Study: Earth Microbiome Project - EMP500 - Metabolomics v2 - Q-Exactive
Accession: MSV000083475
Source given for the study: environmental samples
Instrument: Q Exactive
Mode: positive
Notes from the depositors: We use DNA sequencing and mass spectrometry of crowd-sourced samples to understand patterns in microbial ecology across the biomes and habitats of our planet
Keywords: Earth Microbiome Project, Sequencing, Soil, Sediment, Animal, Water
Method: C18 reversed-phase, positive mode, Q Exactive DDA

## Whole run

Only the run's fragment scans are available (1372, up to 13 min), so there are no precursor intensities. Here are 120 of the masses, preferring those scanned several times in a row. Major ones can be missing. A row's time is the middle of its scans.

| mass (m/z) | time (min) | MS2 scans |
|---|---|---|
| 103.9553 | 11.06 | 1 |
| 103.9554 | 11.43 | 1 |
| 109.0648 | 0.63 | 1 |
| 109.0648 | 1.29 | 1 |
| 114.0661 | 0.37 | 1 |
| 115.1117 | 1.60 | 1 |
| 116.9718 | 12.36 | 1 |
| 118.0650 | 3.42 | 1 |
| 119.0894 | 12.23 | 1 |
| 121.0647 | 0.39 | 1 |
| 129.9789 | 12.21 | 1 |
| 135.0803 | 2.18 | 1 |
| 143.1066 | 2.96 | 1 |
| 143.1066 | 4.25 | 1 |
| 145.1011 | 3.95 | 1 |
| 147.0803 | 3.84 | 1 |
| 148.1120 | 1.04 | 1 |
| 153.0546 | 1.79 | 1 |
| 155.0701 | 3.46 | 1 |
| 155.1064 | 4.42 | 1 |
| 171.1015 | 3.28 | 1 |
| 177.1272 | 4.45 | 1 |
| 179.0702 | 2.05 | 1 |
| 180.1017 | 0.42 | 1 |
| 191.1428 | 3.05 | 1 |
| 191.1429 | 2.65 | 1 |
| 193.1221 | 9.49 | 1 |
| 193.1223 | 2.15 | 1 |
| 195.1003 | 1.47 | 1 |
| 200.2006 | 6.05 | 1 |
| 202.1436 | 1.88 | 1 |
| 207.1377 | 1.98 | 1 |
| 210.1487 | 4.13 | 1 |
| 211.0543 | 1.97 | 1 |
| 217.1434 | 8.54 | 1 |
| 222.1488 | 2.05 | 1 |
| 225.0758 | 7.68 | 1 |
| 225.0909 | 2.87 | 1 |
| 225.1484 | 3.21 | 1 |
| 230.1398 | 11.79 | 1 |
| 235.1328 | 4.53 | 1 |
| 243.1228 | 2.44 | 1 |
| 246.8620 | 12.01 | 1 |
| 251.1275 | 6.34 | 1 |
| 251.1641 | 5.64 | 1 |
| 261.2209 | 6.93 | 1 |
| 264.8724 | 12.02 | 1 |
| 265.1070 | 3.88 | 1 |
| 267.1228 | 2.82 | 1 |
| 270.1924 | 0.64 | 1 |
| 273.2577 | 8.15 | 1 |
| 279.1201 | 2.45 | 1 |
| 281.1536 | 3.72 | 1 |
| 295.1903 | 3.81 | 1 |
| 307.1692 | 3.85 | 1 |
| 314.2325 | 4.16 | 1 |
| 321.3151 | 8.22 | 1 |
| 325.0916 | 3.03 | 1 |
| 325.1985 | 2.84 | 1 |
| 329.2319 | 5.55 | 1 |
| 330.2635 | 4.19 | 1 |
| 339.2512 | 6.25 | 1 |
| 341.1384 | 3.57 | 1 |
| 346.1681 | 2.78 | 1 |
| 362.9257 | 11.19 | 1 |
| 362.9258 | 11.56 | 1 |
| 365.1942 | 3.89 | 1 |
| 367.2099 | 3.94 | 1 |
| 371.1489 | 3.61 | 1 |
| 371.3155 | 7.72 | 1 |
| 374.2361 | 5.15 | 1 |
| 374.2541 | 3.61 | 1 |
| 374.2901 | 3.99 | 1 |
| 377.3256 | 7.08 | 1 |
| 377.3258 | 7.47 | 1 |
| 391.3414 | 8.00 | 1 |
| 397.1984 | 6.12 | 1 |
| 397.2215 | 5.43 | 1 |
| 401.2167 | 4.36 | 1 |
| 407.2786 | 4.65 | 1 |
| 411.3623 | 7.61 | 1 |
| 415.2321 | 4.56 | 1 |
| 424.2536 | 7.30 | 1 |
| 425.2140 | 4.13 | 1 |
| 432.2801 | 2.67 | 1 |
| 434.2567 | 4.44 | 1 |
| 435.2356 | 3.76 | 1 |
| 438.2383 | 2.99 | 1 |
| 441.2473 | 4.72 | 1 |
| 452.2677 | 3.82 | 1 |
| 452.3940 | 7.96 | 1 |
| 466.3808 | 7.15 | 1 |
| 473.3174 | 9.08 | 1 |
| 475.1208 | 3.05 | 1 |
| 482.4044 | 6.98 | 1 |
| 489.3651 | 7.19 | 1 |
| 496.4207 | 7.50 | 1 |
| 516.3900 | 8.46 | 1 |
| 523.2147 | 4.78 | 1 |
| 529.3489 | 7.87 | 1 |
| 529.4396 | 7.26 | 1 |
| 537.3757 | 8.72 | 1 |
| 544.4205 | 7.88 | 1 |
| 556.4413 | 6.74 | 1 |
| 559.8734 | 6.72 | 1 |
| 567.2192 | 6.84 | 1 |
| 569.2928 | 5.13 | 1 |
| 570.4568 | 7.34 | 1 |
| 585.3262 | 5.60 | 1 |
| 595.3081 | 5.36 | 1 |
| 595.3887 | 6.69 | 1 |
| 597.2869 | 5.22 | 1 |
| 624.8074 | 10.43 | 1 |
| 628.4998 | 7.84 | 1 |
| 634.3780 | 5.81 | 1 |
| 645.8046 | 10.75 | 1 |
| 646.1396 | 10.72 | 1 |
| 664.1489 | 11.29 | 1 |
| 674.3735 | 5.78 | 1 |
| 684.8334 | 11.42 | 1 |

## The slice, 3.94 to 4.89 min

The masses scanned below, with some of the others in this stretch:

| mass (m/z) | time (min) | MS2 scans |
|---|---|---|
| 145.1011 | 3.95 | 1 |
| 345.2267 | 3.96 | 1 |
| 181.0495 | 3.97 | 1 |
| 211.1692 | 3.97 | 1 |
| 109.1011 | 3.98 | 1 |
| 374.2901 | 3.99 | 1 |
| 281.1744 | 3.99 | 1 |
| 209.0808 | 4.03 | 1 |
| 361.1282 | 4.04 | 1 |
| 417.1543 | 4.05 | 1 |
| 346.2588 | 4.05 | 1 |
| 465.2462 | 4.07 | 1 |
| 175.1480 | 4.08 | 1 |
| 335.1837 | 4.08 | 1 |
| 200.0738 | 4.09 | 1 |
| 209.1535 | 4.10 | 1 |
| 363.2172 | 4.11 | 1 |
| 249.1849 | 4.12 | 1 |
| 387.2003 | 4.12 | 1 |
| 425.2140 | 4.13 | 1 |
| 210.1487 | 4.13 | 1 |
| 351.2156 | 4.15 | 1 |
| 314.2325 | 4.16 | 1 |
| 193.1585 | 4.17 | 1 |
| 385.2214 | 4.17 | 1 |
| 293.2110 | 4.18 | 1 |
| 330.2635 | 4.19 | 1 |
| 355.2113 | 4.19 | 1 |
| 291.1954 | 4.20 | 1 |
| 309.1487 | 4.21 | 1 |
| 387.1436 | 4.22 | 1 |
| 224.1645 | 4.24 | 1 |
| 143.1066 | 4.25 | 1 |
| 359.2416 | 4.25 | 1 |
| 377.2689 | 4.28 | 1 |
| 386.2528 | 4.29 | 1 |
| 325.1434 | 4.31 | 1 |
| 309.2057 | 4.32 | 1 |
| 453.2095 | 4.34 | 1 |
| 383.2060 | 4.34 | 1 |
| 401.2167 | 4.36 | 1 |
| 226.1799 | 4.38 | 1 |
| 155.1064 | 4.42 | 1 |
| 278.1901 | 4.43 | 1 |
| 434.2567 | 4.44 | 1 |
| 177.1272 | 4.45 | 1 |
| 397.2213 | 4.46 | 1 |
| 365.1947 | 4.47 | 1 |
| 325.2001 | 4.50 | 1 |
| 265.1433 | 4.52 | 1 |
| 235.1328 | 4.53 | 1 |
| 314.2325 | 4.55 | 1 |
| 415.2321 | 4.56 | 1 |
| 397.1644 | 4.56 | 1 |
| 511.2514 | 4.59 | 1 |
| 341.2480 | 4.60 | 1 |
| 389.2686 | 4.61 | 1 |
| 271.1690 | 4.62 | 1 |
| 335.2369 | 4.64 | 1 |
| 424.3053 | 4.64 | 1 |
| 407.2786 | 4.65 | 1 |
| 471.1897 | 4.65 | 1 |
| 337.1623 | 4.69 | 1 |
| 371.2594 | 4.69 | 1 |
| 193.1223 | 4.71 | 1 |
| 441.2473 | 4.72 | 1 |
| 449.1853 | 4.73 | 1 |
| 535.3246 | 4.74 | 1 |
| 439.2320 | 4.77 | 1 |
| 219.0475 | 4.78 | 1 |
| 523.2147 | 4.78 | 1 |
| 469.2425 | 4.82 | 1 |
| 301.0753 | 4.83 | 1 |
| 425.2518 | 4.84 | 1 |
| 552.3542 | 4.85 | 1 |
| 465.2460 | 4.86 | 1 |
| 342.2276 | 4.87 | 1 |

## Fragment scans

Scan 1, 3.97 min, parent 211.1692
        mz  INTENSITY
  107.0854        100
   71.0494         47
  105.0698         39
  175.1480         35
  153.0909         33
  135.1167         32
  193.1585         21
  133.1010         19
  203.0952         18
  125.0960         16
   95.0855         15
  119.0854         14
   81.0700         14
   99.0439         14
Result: Ion formula C13H23O2+; adduct and structure open. May be an in-source fragment.
Peak formulas, by exact mass:
  193.1585 = C13H21O+ (loss of H2O)
  175.1480 = C13H19+ (loss of 2 H2O)
  153.0909 = C9H13O2+ (loss of C4H10)
  135.1167 = C10H15+ (loss of C3H8O2)
  133.1010 = C10H13+
  125.0960 = C8H13O+ (loss of C5H10O)
  107.0854 = C8H11+
  105.0698 = C8H9+
  99.0439 = C5H7O2+
  95.0855 = C7H11+
  81.0700 = C6H9+
  71.0494 = C4H7O+

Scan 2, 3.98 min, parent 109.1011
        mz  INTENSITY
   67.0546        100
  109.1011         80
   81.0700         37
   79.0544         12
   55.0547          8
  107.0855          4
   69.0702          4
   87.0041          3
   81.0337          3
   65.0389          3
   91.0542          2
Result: Ion formula C8H13+; adduct and structure open.
Peak formulas, by exact mass:
  109.1011 = precursor
  81.0700 = C6H9+ (loss of C2H4)
  79.0544 = C6H7+ (loss of C2H6)
  67.0546 = C5H7+ (loss of C3H6)
  55.0547 = C4H7+ (loss of C4H6)

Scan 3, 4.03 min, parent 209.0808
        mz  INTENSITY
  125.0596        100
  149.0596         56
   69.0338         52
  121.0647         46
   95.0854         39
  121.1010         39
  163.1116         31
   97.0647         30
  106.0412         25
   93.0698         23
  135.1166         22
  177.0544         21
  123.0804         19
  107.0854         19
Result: Ion formula C11H13O4+; adduct and structure open.
Peak formulas, by exact mass:
  177.0544 = C10H9O3+ (loss of CH4O)
  149.0596 = C9H9O2+ (loss of C2H4O2)
  125.0596 = C7H9O2+ (loss of C4H4O2)
  123.0804 = C8H11O+ (loss of C3H2O3)
  121.1010 = C9H13+ (loss of C2O4)
  121.0647 = C8H9O+ (loss of C3H4O3)
  107.0854 = C8H11+
  106.0412 = C7H6O+•
  97.0647 = C6H9O+
  95.0854 = C7H11+
  93.0698 = C7H9+
  69.0338 = C4H5O+

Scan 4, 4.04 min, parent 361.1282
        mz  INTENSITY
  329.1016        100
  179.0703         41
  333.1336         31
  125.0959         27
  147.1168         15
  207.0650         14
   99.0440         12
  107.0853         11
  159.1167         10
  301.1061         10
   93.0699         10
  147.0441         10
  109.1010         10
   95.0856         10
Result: C19H21O7+; most likely C19H20O7 as [M+H]+. No structure assigned.
Peak formulas, by exact mass:
  333.1336 = C18H21O6+ (loss of CO)
  329.1016 = C18H17O6+ (loss of CH4O)
  301.1061 = C17H17O5+ (loss of C2H4O2)
  207.0650 = C11H11O4+
  179.0703 = C10H11O3+
  159.1167 = C12H15+
  147.1168 = C11H15+
  147.0441 = C9H7O2+
  125.0959 = C8H13O+
  109.1010 = C8H13+
  107.0853 = C8H11+
  99.0440 = C5H7O2+
  95.0856 = C7H11+
  93.0699 = C7H9+

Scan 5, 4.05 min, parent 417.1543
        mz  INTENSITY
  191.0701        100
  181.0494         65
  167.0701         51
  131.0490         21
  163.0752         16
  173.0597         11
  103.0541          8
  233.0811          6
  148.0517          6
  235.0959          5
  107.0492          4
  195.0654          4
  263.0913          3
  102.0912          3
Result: Ion formula C22H25O8+; adduct and structure open. Likely class: Furanoid lignans.
Peak formulas, by exact mass:
  235.0959 = C13H15O4+
  233.0811 = C13H13O4+
  191.0701 = C11H11O3+
  181.0494 = C9H9O4+
  173.0597 = C11H9O2+
  167.0701 = C9H11O3+
  163.0752 = C10H11O2+
  131.0490 = C9H7O+
  103.0541 = C8H7+

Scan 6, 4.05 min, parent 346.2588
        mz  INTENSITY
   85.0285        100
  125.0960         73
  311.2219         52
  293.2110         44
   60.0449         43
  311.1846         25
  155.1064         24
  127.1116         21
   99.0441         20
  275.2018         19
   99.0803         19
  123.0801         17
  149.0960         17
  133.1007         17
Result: Ion formula C18H36NO5+; adduct and structure open.
Peak formulas, by exact mass:
  311.2219 = C18H31O4+ (loss of H2O + NH3)
  293.2110 = C18H29O3+ (loss of 2 H2O + NH3)
  155.1064 = C9H15O2+
  149.0960 = C10H13O+
  133.1007 = C10H13+
  127.1116 = C8H15O+
  125.0960 = C8H13O+
  123.0801 = C8H11O+
  99.0803 = C6H11O+
  99.0441 = C5H7O2+
  85.0285 = C4H5O2+

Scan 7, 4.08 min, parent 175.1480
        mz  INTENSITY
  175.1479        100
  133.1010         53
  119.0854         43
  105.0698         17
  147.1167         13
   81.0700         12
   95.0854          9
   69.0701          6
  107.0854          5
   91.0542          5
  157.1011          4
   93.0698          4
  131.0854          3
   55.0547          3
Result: Ion formula C13H19+; adduct and structure open.
Peak formulas, by exact mass:
  175.1479 = precursor
  147.1167 = C11H15+ (loss of C2H4)
  133.1010 = C10H13+ (loss of C3H6)
  131.0854 = C10H11+ (loss of C3H8)
  119.0854 = C9H11+ (loss of C4H8)
  107.0854 = C8H11+ (loss of C5H8)
  105.0698 = C8H9+ (loss of C5H10)
  95.0854 = C7H11+ (loss of C6H8)
  93.0698 = C7H9+ (loss of C6H10)
  91.0542 = C7H7+ (loss of C6H12)
  81.0700 = C6H9+ (loss of C7H10)
  69.0701 = C5H9+
  55.0547 = C4H7+

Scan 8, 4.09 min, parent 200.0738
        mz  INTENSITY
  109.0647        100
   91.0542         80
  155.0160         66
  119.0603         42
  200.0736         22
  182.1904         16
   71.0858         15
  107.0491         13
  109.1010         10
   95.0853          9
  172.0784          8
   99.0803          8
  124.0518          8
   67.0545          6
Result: Ion formula C9H14NO2S+; adduct and structure open. Likely class: Benzene and substituted derivatives.
Peak formulas, by exact mass:
  200.0736 = precursor
  172.0784 = C8H14NOS+ (loss of CO)
  155.0160 = C7H7O2S+ (loss of C2H7N)
  109.1010 = C8H13+ (loss of CHNO2S)
  109.0647 = C7H9O+ (loss of C2H5NOS)
  107.0491 = C7H7O+ (loss of C2H7NOS)
  99.0803 = C6H11O+
  95.0853 = C7H11+
  91.0542 = C7H7+
  71.0858 = C5H11+
  67.0545 = C5H7+

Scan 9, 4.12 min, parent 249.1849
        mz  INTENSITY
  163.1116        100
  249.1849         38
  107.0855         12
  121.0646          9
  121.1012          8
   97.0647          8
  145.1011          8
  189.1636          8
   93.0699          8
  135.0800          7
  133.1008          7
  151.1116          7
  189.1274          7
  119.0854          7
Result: Ion formula C16H25O2+; adduct and structure open.
Peak formulas, by exact mass:
  249.1849 = precursor
  189.1636 = C14H21+ (loss of C2H4O2)
  189.1274 = C13H17O+ (loss of C3H8O)
  163.1116 = C11H15O+ (loss of C5H10O)
  151.1116 = C10H15O+ (loss of C6H10O)
  145.1011 = C11H13+
  135.0800 = C9H11O+
  133.1008 = C10H13+
  121.1012 = C9H13+
  121.0646 = C8H9O+
  119.0854 = C9H11+
  107.0855 = C8H11+
  97.0647 = C6H9O+
  93.0699 = C7H9+

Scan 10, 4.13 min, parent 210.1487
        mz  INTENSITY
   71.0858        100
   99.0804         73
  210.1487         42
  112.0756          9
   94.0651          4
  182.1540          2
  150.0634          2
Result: Ion formula C12H20NO2+; adduct and structure open.
Peak formulas, by exact mass:
  210.1487 = precursor
  112.0756 = C6H10NO+ (loss of C6H10O)
  99.0804 = C6H11O+
  94.0651 = C6H8N+
  71.0858 = C5H11+

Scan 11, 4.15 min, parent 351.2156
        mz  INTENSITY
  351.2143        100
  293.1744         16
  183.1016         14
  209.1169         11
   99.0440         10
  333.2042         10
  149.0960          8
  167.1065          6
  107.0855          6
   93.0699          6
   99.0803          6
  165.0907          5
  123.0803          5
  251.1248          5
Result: Ion formula C20H31O5+; adduct and structure open.
Peak formulas, by exact mass:
  351.2143 = precursor
  293.1744 = C17H25O4+ (loss of C3H6O)
  209.1169 = C12H17O3+
  183.1016 = C10H15O3+
  167.1065 = C10H15O2+
  165.0907 = C10H13O2+
  149.0960 = C10H13O+
  123.0803 = C8H11O+
  107.0855 = C8H11+
  99.0803 = C6H11O+
  99.0440 = C5H7O2+
  93.0699 = C7H9+

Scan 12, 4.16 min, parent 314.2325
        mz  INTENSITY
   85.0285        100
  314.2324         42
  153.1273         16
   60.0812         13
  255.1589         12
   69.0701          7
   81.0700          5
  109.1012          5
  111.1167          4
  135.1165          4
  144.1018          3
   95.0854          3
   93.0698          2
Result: acylcarnitine; CAR 10:1; C17H31NO4; [M+H]+.
Peak formulas, by exact mass:
  314.2324 = precursor
  255.1589 = C14H23O4+ (loss of C3H9N)
  153.1273 = C10H17O+
  109.1012 = C8H13+
  85.0285 = C4H5O2+
  81.0700 = C6H9+
  69.0701 = C5H9+
  60.0812 = C3H10N+

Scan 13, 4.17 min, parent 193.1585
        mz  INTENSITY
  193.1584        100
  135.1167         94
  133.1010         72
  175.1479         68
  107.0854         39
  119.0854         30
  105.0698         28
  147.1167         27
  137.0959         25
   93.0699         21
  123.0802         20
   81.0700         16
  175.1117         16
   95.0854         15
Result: C13H21O+; most likely C13H20O as [M+H]+. No structure assigned.
Structure candidates for C13H20O [M+H]+, most likely first:
  Ionone, CC(=O)C=CC1C(C)=CCCC1(C)C (7%)
  1-(3-methyl-6-prop-1-en-2-ylcyclohex-2-en-1-yl)propan-2-one, C=C(C)C1CCC(C)=CC1CC(C)=O (5%)
  pseudoionone, CC(=O)C=CC=C(C)CCC=C(C)C (4%)
  none of these (84%)
Peak formulas, by exact mass:
  193.1584 = precursor
  175.1479 = C13H19+ (loss of H2O)
  147.1167 = C11H15+ (loss of C2H6O)
  137.0959 = C9H13O+ (loss of C4H8)
  135.1167 = C10H15+ (loss of C3H6O)
  133.1010 = C10H13+ (loss of C3H8O)
  123.0802 = C8H11O+ (loss of C5H10)
  119.0854 = C9H11+ (loss of C4H10O)
  107.0854 = C8H11+ (loss of C5H10O)
  105.0698 = C8H9+ (loss of C5H12O)
  95.0854 = C7H11+ (loss of C6H10O)
  93.0699 = C7H9+
  81.0700 = C6H9+

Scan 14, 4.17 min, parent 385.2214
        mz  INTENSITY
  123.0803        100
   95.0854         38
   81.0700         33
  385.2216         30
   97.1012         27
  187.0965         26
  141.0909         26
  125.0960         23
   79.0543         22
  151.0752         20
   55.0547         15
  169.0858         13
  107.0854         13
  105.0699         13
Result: Ion formula probably C20H33O7+. This ion alone may not settle the call.
Peak formulas, by exact mass:
  385.2216 = precursor
  187.0965 = C9H15O4+
  169.0858 = C9H13O3+
  151.0752 = C9H11O2+
  141.0909 = C8H13O2+
  125.0960 = C8H13O+
  123.0803 = C8H11O+
  107.0854 = C8H11+
  105.0699 = C8H9+
  97.1012 = C7H13+
  95.0854 = C7H11+
  81.0700 = C6H9+
  79.0543 = C6H7+
  55.0547 = C4H7+

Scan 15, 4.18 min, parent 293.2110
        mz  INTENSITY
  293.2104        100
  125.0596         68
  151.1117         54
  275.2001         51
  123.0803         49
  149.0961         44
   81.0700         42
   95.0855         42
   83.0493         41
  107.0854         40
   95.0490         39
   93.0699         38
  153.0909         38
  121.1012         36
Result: Ion formula C18H29O3+; adduct and structure open.
Peak formulas, by exact mass:
  293.2104 = precursor
  275.2001 = C18H27O2+ (loss of H2O)
  153.0909 = C9H13O2+
  151.1117 = C10H15O+
  149.0961 = C10H13O+
  125.0596 = C7H9O2+
  123.0803 = C8H11O+
  121.1012 = C9H13+
  107.0854 = C8H11+
  95.0855 = C7H11+
  95.0490 = C6H7O+
  93.0699 = C7H9+
  83.0493 = C5H7O+
  81.0700 = C6H9+

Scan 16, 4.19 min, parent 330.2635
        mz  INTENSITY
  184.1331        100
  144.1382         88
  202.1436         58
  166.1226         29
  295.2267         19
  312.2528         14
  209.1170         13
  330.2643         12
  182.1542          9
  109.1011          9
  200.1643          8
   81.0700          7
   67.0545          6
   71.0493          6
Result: Ion formula C18H36NO4+; adduct and structure open.
Peak formulas, by exact mass:
  330.2643 = precursor
  312.2528 = C18H34NO3+ (loss of H2O)
  295.2267 = C18H31O3+ (loss of H2O + NH3)
  202.1436 = C10H20NO3+
  200.1643 = C11H22NO2+
  184.1331 = C10H18NO2+
  182.1542 = C11H20NO+
  166.1226 = C10H16NO+
  144.1382 = C8H18NO+
  109.1011 = C8H13+
  81.0700 = C6H9+
  71.0493 = C4H7O+
  67.0545 = C5H7+

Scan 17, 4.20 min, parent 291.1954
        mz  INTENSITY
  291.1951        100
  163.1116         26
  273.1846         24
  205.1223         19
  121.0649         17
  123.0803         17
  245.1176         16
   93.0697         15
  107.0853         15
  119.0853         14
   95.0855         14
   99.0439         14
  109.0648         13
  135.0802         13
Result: Ion formula C18H27O3+; adduct and structure open.
Peak formulas, by exact mass:
  291.1951 = precursor
  273.1846 = C18H25O2+ (loss of H2O)
  205.1223 = C13H17O2+ (loss of C5H10O)
  163.1116 = C11H15O+
  135.0802 = C9H11O+
  123.0803 = C8H11O+
  121.0649 = C8H9O+
  119.0853 = C9H11+
  109.0648 = C7H9O+
  107.0853 = C8H11+
  99.0439 = C5H7O2+
  95.0855 = C7H11+
  93.0697 = C7H9+

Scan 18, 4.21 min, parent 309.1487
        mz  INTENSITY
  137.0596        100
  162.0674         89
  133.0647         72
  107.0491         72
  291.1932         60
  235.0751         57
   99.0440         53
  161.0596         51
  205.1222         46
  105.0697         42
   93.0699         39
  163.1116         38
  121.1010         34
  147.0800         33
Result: Ion formula C20H21O3+; adduct and structure open.
Peak formulas, by exact mass:
  235.0751 = C16H11O2+ (loss of C4H10O)
  205.1222 = C13H17O2+
  163.1116 = C11H15O+
  162.0674 = C10H10O2+•
  161.0596 = C10H9O2+
  147.0800 = C10H11O+
  137.0596 = C8H9O2+
  133.0647 = C9H9O+
  121.1010 = C9H13+
  107.0491 = C7H7O+
  105.0697 = C8H9+
  99.0440 = C5H7O2+
  93.0699 = C7H9+

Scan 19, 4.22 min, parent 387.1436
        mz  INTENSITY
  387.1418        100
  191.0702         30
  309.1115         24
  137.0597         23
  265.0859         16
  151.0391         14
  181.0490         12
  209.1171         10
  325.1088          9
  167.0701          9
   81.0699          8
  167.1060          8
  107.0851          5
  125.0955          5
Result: Ion formula probably C21H23O7+.
Peak formulas, by exact mass:
  387.1418 = precursor
  309.1115 = C19H17O4+ (loss of C2H6O3)
  265.0859 = C17H13O3+
  209.1171 = C12H17O3+
  191.0702 = C11H11O3+
  181.0490 = C9H9O4+
  167.1060 = C10H15O2+
  167.0701 = C9H11O3+
  151.0391 = C8H7O3+
  137.0597 = C8H9O2+
  125.0955 = C8H13O+
  107.0851 = C8H11+
  81.0699 = C6H9+

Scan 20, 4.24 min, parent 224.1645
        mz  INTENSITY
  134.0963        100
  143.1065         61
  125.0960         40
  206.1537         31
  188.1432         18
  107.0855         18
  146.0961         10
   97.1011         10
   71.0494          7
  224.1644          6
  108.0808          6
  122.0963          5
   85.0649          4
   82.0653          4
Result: Ion formula C13H22NO2+; adduct and structure open.
Peak formulas, by exact mass:
  224.1644 = precursor
  206.1537 = C13H20NO+ (loss of H2O)
  188.1432 = C13H18N+ (loss of 2 H2O)
  146.0961 = C10H12N+
  143.1065 = C8H15O2+ (loss of C5H7N)
  134.0963 = C9H12N+ (loss of C4H10O2)
  125.0960 = C8H13O+ (loss of C5H9NO)
  122.0963 = C8H12N+
  108.0808 = C7H10N+
  107.0855 = C8H11+
  97.1011 = C7H13+
  85.0649 = C5H9O+
  71.0494 = C4H7O+

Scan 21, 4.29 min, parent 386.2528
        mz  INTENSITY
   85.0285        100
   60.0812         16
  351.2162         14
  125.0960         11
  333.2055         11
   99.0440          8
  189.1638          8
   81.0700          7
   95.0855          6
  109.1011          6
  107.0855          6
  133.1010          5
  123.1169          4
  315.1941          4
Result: acylcarnitine; CAR 13:2;O2; C20H35NO6; [M+H]+. Only the carbons, unsaturation and extra oxygens of the chain are known.
Peak formulas, by exact mass:
  351.2162 = C20H31O5+ (loss of H2O + NH3)
  333.2055 = C20H29O4+ (loss of 2 H2O + NH3)
  189.1638 = C14H21+
  133.1010 = C10H13+
  125.0960 = C8H13O+
  123.1169 = C9H15+
  109.1011 = C8H13+
  107.0855 = C8H11+
  99.0440 = C5H7O2+
  95.0855 = C7H11+
  85.0285 = C4H5O2+
  81.0700 = C6H9+
  60.0812 = C3H10N+

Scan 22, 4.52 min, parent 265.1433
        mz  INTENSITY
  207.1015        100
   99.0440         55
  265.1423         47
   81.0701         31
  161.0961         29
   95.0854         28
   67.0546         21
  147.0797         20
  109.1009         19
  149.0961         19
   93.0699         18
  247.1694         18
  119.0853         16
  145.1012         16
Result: Ion formula C15H21O4+; adduct and structure open. This scan alone may not settle the call.
Peak formulas, by exact mass:
  265.1423 = precursor
  207.1015 = C12H15O3+ (loss of C3H6O)
  161.0961 = C11H13O+
  149.0961 = C10H13O+
  147.0797 = C10H11O+
  145.1012 = C11H13+
  119.0853 = C9H11+
  109.1009 = C8H13+
  99.0440 = C5H7O2+
  95.0854 = C7H11+
  93.0699 = C7H9+
  81.0701 = C6H9+
  67.0546 = C5H7+

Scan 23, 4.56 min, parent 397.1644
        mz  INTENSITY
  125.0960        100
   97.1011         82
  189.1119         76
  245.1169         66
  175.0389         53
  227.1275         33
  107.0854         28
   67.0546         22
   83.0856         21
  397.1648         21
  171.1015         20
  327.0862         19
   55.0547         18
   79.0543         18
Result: Ion formula probably C23H25O6+.
Peak formulas, by exact mass:
  397.1648 = precursor
  327.0862 = C18H15O6+ (loss of C5H10)
  245.1169 = C15H17O3+
  227.1275 = C12H19O4+
  189.1119 = C9H17O4+
  175.0389 = C10H7O3+
  171.1015 = C9H15O3+
  125.0960 = C8H13O+
  107.0854 = C8H11+
  97.1011 = C7H13+
  83.0856 = C6H11+
  79.0543 = C6H7+
  67.0546 = C5H7+
  55.0547 = C4H7+

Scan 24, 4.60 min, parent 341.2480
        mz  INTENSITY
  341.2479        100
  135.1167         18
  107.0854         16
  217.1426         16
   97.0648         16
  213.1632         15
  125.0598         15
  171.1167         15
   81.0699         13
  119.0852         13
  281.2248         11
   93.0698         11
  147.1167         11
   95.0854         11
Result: C23H33O2+; most likely C23H36O4 as [M+H-2H2O]+. No structure assigned.
Structure candidates for C23H36O4 [M+H-2H2O]+, most likely first:
  CC(CC(=O)O)C1CCC2C3C=CC4CC(O)CCC4(C)C3CC(O)C12C (8%)
  CC(CC(=O)O)C1C=CC2C3C(O)CC4CC(O)CCC4(C)C3CCC12C (in silico) (3%)
  none of these (89%)
Peak formulas, by exact mass:
  341.2479 = precursor
  213.1632 = C16H21+
  171.1167 = C13H15+
  147.1167 = C11H15+
  135.1167 = C10H15+
  125.0598 = C7H9O2+
  119.0852 = C9H11+
  107.0854 = C8H11+
  97.0648 = C6H9O+
  95.0854 = C7H11+
  93.0698 = C7H9+
  81.0699 = C6H9+

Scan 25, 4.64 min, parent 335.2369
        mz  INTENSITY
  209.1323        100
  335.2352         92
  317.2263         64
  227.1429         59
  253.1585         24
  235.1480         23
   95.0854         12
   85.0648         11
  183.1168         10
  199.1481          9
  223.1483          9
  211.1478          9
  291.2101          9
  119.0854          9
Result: Ion formula probably C24H31O+.
Peak formulas, by exact mass:
  335.2352 = precursor
  317.2263 = C24H29+ (loss of H2O)
  291.2101 = C22H27+ (loss of C2H4O)
  253.1585 = C18H21O+ (loss of C6H10)
  235.1480 = C18H19+
  227.1429 = C16H19O+
  223.1483 = C17H19+
  211.1478 = C16H19+
  209.1323 = C16H17+
  199.1481 = C15H19+
  183.1168 = C14H15+
  119.0854 = C9H11+
  95.0854 = C7H11+
  85.0648 = C5H9O+

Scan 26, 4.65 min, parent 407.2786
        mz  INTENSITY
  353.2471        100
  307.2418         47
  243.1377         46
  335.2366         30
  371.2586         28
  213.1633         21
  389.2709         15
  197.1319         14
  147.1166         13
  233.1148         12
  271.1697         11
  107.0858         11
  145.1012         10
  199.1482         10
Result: [M+H]+, C24H38O5, CC(CCC(=O)O)C1CCC2C3C(O)CC4CC(O)CCC4(C)C3CC(=O)C12C, 3-alpha-7-beta-12-keto [level 2]. Compound class: Lipids and lipid-like molecules > Steroids and steroid derivatives.
Peak formulas, by exact mass:
  371.2586 = C24H35O3+ (loss of 2 H2O)
  353.2471 = C24H33O2+ (loss of 3 H2O)
  335.2366 = C24H31O+
  307.2418 = C23H31+
  213.1633 = C16H21+
  199.1482 = C15H19+
  197.1319 = C15H17+
  147.1166 = C11H15+
  145.1012 = C11H13+
  107.0858 = C8H11+

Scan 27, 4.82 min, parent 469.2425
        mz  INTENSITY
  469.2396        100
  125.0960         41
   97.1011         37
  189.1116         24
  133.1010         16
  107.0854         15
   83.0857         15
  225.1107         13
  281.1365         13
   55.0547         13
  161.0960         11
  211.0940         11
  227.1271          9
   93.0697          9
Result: By mass alone: 133.1010 C10H13+, 125.0960 C8H13O+, 107.0854 C8H11+, 97.1011 C7H13+, 93.0697 C7H9+, 83.0857 C6H11+, 55.0547 C4H7+.

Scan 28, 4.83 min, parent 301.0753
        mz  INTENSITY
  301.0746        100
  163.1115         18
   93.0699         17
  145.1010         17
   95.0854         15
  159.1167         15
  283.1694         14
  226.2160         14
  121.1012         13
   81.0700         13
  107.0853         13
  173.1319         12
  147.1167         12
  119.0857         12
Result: Ion formula probably C18H15NaOP+. This ion alone may not settle the call.

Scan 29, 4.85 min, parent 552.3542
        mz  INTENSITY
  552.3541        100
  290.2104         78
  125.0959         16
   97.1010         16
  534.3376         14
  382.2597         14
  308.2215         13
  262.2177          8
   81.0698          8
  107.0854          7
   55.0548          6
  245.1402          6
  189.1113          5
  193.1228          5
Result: Ion formula probably C30H50NO8+. This scan alone may not settle the call.
Peak formulas, by exact mass:
  552.3541 = precursor
  308.2215 = C18H30NO3+
  290.2104 = C18H28NO2+
  193.1228 = C12H17O2+
  189.1113 = C9H17O4+
  125.0959 = C8H13O+
  107.0854 = C8H11+
  97.1010 = C7H13+
  81.0698 = C6H9+
  55.0548 = C4H7+

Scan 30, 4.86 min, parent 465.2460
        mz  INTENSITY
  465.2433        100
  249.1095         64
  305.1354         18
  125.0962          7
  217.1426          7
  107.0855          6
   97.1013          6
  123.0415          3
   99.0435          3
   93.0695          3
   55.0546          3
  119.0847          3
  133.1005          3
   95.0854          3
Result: C23H38NaO8+; most likely C23H38O8 as [M+Na]+. No structure assigned.
Peak formulas, by exact mass:
  465.2433 = precursor
  305.1354 = C15H22NaO5+
  249.1095 = C12H18NaO4+
  217.1426 = C11H21O4+
  133.1005 = C10H13+
  125.0962 = C8H13O+
  123.0415 = C5H8NaO2+
  119.0847 = C9H11+
  107.0855 = C8H11+
  99.0435 = C5H7O2+
  97.1013 = C7H13+
  95.0854 = C7H11+
  93.0695 = C7H9+
  55.0546 = C4H7+

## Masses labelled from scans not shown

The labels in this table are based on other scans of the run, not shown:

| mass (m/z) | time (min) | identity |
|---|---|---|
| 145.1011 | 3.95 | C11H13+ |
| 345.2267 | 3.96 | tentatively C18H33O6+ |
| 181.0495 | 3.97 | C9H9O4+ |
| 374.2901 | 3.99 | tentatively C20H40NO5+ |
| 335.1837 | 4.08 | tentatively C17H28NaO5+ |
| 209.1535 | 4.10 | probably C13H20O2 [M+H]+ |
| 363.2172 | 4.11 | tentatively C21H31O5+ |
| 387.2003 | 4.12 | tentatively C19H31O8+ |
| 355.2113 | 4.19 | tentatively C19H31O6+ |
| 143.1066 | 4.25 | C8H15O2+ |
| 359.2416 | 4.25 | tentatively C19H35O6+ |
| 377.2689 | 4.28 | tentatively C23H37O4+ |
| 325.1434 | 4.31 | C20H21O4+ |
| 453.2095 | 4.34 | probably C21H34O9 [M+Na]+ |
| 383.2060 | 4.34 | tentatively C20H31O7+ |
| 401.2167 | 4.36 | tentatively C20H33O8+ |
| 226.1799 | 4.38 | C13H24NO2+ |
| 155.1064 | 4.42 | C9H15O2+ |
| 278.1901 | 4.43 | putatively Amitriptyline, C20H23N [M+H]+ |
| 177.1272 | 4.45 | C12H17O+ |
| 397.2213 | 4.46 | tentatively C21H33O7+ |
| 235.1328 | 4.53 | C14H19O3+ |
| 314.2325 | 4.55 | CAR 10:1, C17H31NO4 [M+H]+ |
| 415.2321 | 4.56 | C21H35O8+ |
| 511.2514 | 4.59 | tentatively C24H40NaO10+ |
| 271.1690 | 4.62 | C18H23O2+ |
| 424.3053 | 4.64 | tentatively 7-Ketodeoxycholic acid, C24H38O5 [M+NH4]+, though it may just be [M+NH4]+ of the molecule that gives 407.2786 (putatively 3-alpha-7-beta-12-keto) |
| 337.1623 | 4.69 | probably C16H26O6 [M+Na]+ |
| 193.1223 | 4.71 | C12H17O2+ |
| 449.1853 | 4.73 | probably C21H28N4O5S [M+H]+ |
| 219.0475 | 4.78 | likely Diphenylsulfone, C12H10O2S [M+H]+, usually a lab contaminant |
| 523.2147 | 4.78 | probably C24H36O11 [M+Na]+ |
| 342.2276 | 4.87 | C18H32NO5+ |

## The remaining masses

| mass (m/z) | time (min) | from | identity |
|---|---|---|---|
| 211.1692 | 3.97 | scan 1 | C13H23O2+ |
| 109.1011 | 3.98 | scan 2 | C8H13+ |
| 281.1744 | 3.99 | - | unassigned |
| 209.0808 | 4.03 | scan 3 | C11H13O4+ |
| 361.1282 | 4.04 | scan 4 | probably C19H20O7 [M+H]+ |
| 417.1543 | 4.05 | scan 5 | C22H25O8+ |
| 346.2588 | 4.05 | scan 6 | C18H36NO5+ |
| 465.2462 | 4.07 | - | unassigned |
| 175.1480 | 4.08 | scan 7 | C13H19+ |
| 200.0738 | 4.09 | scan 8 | C9H14NO2S+ |
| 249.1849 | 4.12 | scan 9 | C16H25O2+ |
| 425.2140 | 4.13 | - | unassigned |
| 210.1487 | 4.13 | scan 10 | C12H20NO2+ |
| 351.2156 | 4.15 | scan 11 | C20H31O5+ |
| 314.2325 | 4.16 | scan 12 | CAR 10:1, C17H31NO4 [M+H]+ |
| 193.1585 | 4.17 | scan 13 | probably C13H20O [M+H]+ |
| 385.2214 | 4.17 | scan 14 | tentatively C20H33O7+ |
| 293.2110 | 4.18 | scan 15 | C18H29O3+ |
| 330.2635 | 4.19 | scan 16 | C18H36NO4+ |
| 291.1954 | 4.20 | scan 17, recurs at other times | C18H27O3+ (perhaps background, or a peak's tail) |
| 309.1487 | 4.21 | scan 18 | C20H21O3+ |
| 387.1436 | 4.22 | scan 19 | tentatively C21H23O7+ |
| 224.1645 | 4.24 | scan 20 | C13H22NO2+ |
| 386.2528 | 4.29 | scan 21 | CAR 13:2;O2, C20H35NO6 [M+H]+ |
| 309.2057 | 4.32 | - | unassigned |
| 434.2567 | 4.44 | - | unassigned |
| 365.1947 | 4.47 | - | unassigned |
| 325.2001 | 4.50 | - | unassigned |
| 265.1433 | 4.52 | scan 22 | probably C15H21O4+ |
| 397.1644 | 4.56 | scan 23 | tentatively C23H25O6+ |
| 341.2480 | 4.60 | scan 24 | probably C23H36O4 [M+H-2H2O]+ |
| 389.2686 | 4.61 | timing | probably [M+H-H2O]+ of the molecule that gives 407.2786 (putatively 3-alpha-7-beta-12-keto) |
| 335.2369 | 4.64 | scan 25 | tentatively C24H31O+ |
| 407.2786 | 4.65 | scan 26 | putatively 3-alpha-7-beta-12-keto, C24H38O5 [M+H]+ |
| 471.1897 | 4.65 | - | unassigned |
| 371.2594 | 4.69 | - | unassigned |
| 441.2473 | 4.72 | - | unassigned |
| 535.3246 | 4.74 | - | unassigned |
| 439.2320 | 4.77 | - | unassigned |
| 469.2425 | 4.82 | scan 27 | unassigned |
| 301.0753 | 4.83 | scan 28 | tentatively C18H15NaOP+ |
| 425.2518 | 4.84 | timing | probably [M+H-H2O]+ of the molecule that gives 465.2460 (C23H38O8) |
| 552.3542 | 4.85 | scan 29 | tentatively C30H50NO8+ |
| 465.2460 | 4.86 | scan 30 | probably C23H38O8 [M+Na]+ |

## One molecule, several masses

- At 4.65 min, 2 masses probably come from one molecule, putatively 3-alpha-7-beta-12-keto (C24H38O5): 407.2786 [M+H]+ and 389.2686 [M+H-H2O]+.
- At 4.86 min, 2 masses probably come from one molecule, C23H38O8: 465.2460 [M+Na]+ and 425.2518 [M+H-H2O]+.